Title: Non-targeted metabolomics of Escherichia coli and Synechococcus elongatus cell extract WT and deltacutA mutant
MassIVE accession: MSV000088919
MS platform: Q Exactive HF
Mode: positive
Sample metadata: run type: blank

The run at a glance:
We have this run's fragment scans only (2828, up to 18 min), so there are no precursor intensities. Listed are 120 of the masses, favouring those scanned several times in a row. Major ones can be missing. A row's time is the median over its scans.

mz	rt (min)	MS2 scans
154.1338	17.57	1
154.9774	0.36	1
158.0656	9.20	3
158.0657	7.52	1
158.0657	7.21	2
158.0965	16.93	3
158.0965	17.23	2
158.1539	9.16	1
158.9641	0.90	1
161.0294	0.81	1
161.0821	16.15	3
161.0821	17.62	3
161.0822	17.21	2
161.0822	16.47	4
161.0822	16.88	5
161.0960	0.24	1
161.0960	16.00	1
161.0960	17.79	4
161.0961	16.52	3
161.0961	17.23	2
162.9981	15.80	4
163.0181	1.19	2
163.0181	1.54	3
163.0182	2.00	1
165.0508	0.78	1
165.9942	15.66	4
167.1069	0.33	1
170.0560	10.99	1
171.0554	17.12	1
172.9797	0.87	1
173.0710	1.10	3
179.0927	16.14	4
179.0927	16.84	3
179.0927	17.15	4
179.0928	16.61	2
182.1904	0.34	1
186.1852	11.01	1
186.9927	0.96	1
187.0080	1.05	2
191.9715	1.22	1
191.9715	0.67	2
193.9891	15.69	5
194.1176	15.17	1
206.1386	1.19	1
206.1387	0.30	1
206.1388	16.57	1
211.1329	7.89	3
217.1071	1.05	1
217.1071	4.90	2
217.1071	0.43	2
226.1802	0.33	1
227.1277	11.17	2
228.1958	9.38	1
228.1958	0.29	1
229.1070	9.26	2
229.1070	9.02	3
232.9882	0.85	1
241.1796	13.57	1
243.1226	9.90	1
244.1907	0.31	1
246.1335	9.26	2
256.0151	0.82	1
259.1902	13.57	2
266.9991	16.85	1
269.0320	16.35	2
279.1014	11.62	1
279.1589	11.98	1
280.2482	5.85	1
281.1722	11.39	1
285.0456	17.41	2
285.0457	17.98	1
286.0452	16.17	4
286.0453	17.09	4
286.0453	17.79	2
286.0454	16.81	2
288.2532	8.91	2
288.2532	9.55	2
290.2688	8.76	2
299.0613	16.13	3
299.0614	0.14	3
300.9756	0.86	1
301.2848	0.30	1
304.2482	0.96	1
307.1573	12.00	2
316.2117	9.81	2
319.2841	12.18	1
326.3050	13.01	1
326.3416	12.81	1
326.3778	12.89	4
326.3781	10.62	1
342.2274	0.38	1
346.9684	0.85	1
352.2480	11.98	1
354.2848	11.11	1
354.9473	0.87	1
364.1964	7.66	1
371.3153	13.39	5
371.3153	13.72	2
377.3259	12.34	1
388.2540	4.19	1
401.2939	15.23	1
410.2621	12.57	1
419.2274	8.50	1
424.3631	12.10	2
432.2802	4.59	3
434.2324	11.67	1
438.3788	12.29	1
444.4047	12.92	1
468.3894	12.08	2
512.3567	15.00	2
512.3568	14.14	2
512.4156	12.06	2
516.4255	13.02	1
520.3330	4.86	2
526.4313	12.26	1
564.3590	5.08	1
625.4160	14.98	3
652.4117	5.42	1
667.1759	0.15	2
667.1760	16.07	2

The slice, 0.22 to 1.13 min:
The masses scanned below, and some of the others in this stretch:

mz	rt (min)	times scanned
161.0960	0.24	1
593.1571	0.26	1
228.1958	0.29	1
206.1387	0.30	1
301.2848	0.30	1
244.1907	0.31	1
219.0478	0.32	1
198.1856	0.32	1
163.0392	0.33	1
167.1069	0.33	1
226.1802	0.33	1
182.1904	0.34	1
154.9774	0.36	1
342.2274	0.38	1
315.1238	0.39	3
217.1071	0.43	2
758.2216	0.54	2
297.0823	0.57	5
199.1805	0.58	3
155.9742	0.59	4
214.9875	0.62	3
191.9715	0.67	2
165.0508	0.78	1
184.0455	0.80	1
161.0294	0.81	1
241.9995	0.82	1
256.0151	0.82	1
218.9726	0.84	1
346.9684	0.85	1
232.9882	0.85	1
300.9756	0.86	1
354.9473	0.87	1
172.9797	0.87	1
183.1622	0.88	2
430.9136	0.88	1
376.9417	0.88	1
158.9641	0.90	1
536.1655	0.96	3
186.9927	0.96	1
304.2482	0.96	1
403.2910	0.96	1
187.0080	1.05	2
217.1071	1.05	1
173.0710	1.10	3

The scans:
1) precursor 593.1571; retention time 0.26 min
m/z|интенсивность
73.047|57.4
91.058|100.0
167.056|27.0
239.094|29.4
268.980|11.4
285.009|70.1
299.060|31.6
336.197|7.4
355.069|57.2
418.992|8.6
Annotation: Reads as siloxane background ion. Confidence 0.95.

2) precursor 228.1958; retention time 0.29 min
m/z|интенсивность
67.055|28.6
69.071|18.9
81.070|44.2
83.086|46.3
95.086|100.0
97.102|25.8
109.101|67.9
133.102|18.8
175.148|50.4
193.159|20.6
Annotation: Composition C13H26NO2+; not identified further. Confidence 1.00. Likely class: Fatty Acyls.
Peak formulas, by exact mass: 67.055 = C5H7+; 69.071 = C5H9+; 81.070 = C6H9+; 83.086 = C6H11+; 95.086 = C7H11+; 97.102 = C7H13+; 109.101 = C8H13+; 133.102 = C10H13+; 175.148 = C13H19+ (loss of 2 H2O + NH3); 193.159 = C13H21O+ (loss of H2O + NH3)

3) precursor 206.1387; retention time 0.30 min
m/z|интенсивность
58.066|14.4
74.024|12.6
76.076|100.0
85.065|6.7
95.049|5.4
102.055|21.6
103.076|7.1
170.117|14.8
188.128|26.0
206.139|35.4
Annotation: [M+H]+ of Dexpanthenol (C9H19NO4); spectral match. CC(C)(CO)C(O)C(=O)NCCCO.
Peak formulas, by exact mass: 58.066 = C3H8N+; 74.024 = C2H4NO2+; 76.076 = C3H10NO+; 85.065 = C5H9O+; 95.049 = C6H7O+; 102.055 = C4H8NO2+ from *C(=O)NCCCO; 103.076 = C5H11O2+ from *C(O)C(C)(C)CO; 170.117 = C9H16NO2+ (loss of 2 H2O); 188.128 = C9H18NO3+ (loss of H2O); 206.139 = precursor

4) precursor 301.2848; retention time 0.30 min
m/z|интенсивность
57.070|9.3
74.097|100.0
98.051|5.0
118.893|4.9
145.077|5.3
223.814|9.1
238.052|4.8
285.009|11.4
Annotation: Best ion formula, uncertain: C17H37N2O2+. Confidence 0.71.
Peak formulas, by exact mass: 57.070 = C4H9+; 74.097 = C4H12N+

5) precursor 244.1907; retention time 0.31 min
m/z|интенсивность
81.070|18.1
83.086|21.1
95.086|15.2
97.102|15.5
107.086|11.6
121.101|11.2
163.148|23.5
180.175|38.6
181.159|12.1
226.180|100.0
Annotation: Likely formula C13H25NO3 ([M+H]+, ion C13H26NO3+). Confidence 0.98. Likely class: Fatty Acyls.
Peak formulas, by exact mass: 81.070 = C6H9+; 83.086 = C6H11+; 95.086 = C7H11+; 97.102 = C7H13+; 107.086 = C8H11+; 121.101 = C9H13+; 163.148 = C12H19+; 180.175 = C12H22N+ (loss of CH2O2 + H2O); 181.159 = C12H21O+ (loss of CH5NO2); 226.180 = C13H24NO2+ (loss of H2O)
Candidates for C13H25NO3 [M+H]+, with the chance of each: 0.21 13-amino-13-oxotridecanoic acid, NC(=O)CCCCCCCCCCCC(=O)O (in silico); 0.79 not listed

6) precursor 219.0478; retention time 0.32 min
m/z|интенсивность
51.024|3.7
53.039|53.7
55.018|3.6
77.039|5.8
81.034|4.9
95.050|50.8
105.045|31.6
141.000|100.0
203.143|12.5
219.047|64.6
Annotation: [M+H]+ of C12H10O2S, probably Diphenylsulfone, O=S(=O)(c1ccccc1)c1ccccc1. Confidence 0.88.
Peak formulas, by exact mass: 53.039 = C4H5+; 77.039 = C6H5+ phenyl; 81.034 = C5H5O+; 95.050 = C6H7O+; 141.000 = C6H5O2S+ from *S(=O)(=O)c1ccccc1; 219.047 = precursor
Candidates for C12H10O2S [M+H]+, with the chance of each: 0.88 Diphenylsulfone, O=S(=O)(c1ccccc1)c1ccccc1; 0.12 not listed

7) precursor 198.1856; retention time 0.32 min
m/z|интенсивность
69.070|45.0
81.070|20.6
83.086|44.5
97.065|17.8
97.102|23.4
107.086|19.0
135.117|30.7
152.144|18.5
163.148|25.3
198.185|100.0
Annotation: Composition C12H24NO+; not identified further. Confidence 1.00.
Peak formulas, by exact mass: 69.070 = C5H9+; 81.070 = C6H9+; 83.086 = C6H11+; 97.065 = C6H9O+; 97.102 = C7H13+; 107.086 = C8H11+; 135.117 = C10H15+; 152.144 = C10H18N+ (loss of C2H6O); 163.148 = C12H19+ (loss of H2O + NH3); 198.185 = precursor

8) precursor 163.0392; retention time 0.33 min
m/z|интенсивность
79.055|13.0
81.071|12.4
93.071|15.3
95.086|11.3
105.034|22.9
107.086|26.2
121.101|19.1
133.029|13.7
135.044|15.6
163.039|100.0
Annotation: Composition C9H7O3+; not identified further.

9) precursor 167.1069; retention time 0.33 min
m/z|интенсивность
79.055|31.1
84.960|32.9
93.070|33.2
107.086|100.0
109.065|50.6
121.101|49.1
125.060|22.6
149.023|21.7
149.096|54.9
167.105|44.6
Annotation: Composition C10H15O2+; not identified further. Confidence 1.00.
Peak formulas, by exact mass: 79.055 = C6H7+ (loss of C4H8O2); 93.070 = C7H9+ (loss of C3H6O2); 107.086 = C8H11+ (loss of C2H4O2); 109.065 = C7H9O+ (loss of C3H6O); 121.101 = C9H13+ (loss of CH2O2); 125.060 = C7H9O2+ (loss of C3H6); 149.096 = C10H13O+ (loss of H2O); 167.105 = precursor

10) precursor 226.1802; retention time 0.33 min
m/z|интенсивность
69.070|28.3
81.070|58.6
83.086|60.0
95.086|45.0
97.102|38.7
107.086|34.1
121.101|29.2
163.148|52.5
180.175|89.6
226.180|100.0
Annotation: Comes out with scan 5, and together they fit one molecule, C13H25NO3, as [M+H]+ there and [M+H-H2O]+ here. That would make the ion C13H24NO2+.
Peak formulas, by exact mass: 69.070 = C5H9+; 81.070 = C6H9+; 83.086 = C6H11+; 95.086 = C7H11+; 97.102 = C7H13+; 107.086 = C8H11+; 121.101 = C9H13+; 163.148 = C12H19+ (loss of CH5NO2); 180.175 = C12H22N+ (loss of CH2O2); 226.180 = precursor

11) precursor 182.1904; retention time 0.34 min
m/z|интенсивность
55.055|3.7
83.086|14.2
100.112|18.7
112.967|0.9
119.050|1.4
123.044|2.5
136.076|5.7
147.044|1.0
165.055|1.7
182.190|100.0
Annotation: Composition C12H24N+; not identified further. Confidence 1.00. Likely class: Organonitrogen compounds.
Peak formulas, by exact mass: 55.055 = C4H7+; 83.086 = C6H11+ (loss of C6H13N); 100.112 = C6H14N+ (loss of C6H10); 182.190 = precursor

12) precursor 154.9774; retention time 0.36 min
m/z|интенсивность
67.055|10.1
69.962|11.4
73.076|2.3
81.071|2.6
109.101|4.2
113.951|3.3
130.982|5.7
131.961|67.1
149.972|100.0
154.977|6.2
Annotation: Reads as inorganic or metal-containing ion. Confidence 0.80.

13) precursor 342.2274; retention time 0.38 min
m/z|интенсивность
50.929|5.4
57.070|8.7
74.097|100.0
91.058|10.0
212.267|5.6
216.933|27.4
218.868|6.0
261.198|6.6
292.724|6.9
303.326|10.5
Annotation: Best ion formula, uncertain: C18H32NO5+. Confidence 0.70.
Peak formulas, by exact mass: 57.070 = C4H9+; 74.097 = C4H12N+

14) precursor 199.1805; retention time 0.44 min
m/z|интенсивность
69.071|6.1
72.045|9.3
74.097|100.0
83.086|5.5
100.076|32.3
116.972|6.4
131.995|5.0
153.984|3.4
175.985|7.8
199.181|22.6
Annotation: Likely formula C11H22N2O ([M+H]+, ion C11H23N2O+). Confidence 0.95.
Peak formulas, by exact mass: 69.071 = C5H9+; 72.045 = C3H6NO+; 74.097 = C4H12N+; 83.086 = C6H11+; 100.076 = C5H10NO+ (loss of C6H13N); 199.181 = precursor
Candidates for C11H22N2O [M+H]+, with the chance of each: 0.20 3-cyclohexyl-1,1-diethylurea, CCN(CC)C(=O)NC1CCCCC1; 0.80 not listed

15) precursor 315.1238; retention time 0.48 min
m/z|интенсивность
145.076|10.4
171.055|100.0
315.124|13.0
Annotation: Likely formula C19H14N4O ([M+H]+, ion C19H15N4O+). Confidence 0.89.
Peak formulas, by exact mass: 145.076 = C9H9N2+; 171.055 = C10H7N2O+; 315.124 = precursor
Candidates for C19H14N4O [M+H]+, with the chance of each: 0.27 1,3-di(quinolin-6-yl)urea, O=C(Nc1ccc2ncccc2c1)Nc1ccc2ncccc2c1; 0.07 1,3-di(quinolin-8-yl)urea, O=C(Nc1cccc2cccnc12)Nc1cccc2cccnc12; 0.04 1,3-di(isoquinolin-5-yl)urea, O=C(Nc1cccc2cnccc12)Nc1cccc2cnccc12; 0.03 1,3-di(quinolin-5-yl)urea, O=C(Nc1cccc2ncccc12)Nc1cccc2ncccc12; 0.59 not listed

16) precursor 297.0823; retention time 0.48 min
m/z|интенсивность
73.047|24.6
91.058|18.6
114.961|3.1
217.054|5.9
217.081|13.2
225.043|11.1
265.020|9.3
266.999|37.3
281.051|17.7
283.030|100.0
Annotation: Probably not a sample metabolite as such: iron adduct ion, FeC10H25O4S+. Confidence 0.68.

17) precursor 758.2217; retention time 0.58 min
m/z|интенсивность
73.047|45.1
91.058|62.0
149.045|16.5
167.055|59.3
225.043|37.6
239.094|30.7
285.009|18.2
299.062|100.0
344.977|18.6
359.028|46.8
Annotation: Reads as siloxane background ion. Confidence 0.95.

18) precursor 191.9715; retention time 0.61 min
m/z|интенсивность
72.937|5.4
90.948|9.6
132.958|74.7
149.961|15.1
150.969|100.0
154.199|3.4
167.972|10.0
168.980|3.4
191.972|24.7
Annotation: Reads as inorganic or metal-containing ion. Confidence 0.80.

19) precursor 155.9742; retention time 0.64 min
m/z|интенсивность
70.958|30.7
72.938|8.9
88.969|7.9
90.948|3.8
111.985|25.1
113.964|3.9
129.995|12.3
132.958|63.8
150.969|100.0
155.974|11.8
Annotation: Reads as inorganic or metal-containing ion. Confidence 0.80.

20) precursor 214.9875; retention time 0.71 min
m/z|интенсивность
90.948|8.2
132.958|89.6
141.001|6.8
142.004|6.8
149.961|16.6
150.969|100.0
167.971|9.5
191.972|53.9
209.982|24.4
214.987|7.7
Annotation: Reads as inorganic or metal-containing ion. Confidence 0.80.

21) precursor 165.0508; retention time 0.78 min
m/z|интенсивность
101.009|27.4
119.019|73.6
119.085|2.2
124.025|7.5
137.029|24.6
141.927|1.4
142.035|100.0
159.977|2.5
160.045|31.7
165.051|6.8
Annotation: Probably not a sample metabolite as such: magnesium adduct ion, MgC6H9N2O2+. Confidence 0.94.

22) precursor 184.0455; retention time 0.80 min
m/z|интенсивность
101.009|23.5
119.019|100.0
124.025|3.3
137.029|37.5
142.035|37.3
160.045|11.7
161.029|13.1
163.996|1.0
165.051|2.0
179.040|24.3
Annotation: Probably not a sample metabolite as such: magnesium adduct ion, MgC6H10NO4+. Confidence 0.63.

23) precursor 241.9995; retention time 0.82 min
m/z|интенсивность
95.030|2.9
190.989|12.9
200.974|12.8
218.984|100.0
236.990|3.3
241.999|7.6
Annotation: Reads as inorganic or metal-containing ion. Confidence 0.80.

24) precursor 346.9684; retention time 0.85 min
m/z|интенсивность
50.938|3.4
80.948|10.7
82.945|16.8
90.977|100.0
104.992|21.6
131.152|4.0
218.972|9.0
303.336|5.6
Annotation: Reads as inorganic or metal-containing ion. Confidence 0.80.

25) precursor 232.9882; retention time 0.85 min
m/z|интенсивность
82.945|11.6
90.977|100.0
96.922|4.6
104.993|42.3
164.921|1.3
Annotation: Reads as inorganic or metal-containing ion. Confidence 0.65.

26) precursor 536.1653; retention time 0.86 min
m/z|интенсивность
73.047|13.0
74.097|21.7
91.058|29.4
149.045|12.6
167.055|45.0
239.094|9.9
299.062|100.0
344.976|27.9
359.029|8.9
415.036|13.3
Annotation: Reads as siloxane background ion. Confidence 0.95.

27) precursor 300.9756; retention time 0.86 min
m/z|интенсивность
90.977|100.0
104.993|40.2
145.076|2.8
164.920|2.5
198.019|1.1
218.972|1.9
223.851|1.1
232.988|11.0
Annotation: Reads as inorganic or metal-containing ion. Confidence 0.80.

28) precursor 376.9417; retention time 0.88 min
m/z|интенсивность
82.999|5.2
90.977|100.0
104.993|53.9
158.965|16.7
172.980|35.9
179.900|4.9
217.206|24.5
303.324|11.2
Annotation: Probably not a sample metabolite as such: salt cluster ion, C6H3O6F6Na4+. Confidence 0.94.

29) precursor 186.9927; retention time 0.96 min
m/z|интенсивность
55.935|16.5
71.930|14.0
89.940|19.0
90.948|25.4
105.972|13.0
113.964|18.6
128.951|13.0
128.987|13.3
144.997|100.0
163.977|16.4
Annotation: Reads as inorganic or metal-containing ion. Confidence 0.80.

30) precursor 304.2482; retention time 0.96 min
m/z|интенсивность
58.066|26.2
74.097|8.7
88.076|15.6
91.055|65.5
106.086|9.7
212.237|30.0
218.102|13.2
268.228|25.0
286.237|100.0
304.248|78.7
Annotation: Composition C16H34NO4+; not identified further. Confidence 0.91.
Peak formulas, by exact mass: 91.055 = C7H7+; 212.237 = C14H30N+ (loss of C2H4O4); 268.228 = C16H30NO2+ (loss of 2 H2O); 286.237 = C16H32NO3+ (loss of H2O); 304.248 = precursor

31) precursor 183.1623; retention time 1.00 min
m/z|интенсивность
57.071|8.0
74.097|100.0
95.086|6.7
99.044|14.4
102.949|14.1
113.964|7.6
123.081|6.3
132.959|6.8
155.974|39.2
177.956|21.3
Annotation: Fragments with one fitting formula: 74.097 C4H12N+.

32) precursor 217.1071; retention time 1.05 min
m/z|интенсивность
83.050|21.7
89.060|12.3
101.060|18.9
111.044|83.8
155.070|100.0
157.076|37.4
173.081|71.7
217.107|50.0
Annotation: [M+H]+ of C10H16O5; a weak lead is Lactone G (AA-DEG), O=C1CCCCC(=O)OCCOCCO1 or something close to it. Confidence 0.60.
Peak formulas, by exact mass: 83.050 = C5H7O+; 89.060 = C4H9O2+; 101.060 = C5H9O2+; 111.044 = C6H7O2+; 155.070 = C8H11O3+ (loss of C2H6O2); 173.081 = C8H13O4+ (loss of C2H4O); 217.107 = precursor
Candidates for C10H16O5 [M+H]+, with the chance of each: 0.30 Lactone G (AA-DEG), O=C1CCCCC(=O)OCCOCCO1; 0.70 not listed

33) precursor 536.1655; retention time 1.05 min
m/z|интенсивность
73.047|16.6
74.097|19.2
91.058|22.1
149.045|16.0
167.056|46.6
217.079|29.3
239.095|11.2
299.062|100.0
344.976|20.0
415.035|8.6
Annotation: Reads as siloxane background ion. Confidence 0.95.

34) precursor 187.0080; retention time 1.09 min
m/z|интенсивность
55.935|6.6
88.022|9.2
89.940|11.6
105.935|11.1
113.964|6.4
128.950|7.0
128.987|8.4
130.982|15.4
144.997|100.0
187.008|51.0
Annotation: Reads as inorganic or metal-containing ion. Confidence 0.80.

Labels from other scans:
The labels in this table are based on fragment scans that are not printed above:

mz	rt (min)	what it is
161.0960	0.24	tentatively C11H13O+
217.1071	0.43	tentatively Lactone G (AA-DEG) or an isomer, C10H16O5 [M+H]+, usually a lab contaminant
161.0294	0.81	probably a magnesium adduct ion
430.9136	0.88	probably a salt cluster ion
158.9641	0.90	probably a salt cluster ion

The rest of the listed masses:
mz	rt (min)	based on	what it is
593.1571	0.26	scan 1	probably a siloxane background ion
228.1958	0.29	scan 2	C13H26NO2+
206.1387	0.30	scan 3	putatively Dexpanthenol, C9H19NO4 [M+H]+
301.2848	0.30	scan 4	tentatively C17H37N2O2+
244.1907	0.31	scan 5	probably C13H25NO3 [M+H]+
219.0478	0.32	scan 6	likely Diphenylsulfone, C12H10O2S [M+H]+, usually a lab contaminant
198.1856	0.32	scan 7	C12H24NO+
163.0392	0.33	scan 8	probably C9H7O3+
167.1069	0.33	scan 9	C10H15O2+
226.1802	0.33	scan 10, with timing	probably [M+H-H2O]+ of the molecule that gives 244.1907 (C13H25NO3)
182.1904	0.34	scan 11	C12H24N+
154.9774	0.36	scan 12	probably an inorganic or metal-containing ion
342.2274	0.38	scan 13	tentatively C18H32NO5+
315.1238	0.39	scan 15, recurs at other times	probably C19H14N4O [M+H]+ (perhaps background, or a peak's tail)
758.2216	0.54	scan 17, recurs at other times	probably a siloxane background ion (perhaps background, or a peak's tail)
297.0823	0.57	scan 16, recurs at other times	probably an iron adduct ion (perhaps background, or a peak's tail)
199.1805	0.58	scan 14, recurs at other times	probably C11H22N2O [M+H]+ (perhaps background, or a peak's tail)
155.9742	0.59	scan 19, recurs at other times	probably an inorganic or metal-containing ion (perhaps background, or a peak's tail)
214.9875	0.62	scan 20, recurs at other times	probably an inorganic or metal-containing ion (perhaps background, or a peak's tail)
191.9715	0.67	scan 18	probably an inorganic or metal-containing ion
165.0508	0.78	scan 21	probably a magnesium adduct ion
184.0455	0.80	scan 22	probably a magnesium adduct ion
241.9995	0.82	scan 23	probably an inorganic or metal-containing ion
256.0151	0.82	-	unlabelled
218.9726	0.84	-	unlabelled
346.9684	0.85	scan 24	probably an inorganic or metal-containing ion
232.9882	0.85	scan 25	probably an inorganic or metal-containing ion
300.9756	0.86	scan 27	probably an inorganic or metal-containing ion
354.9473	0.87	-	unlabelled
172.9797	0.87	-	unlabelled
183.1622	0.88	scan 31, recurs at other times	unlabelled (perhaps background, or a peak's tail)
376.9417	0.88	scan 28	probably a salt cluster ion
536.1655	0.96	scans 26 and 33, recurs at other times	probably a siloxane background ion (perhaps background, or a peak's tail)
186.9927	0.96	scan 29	probably an inorganic or metal-containing ion
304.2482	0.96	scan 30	C16H34NO4+
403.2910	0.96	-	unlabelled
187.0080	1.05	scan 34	probably an inorganic or metal-containing ion
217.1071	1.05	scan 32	tentatively Lactone G (AA-DEG) or an isomer, C10H16O5 [M+H]+, usually a lab contaminant
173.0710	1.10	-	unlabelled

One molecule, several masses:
- At 0.31 min, 2 masses probably come from one molecule, C13H25NO3: 244.1907 [M+H]+ and 226.1802 [M+H-H2O]+.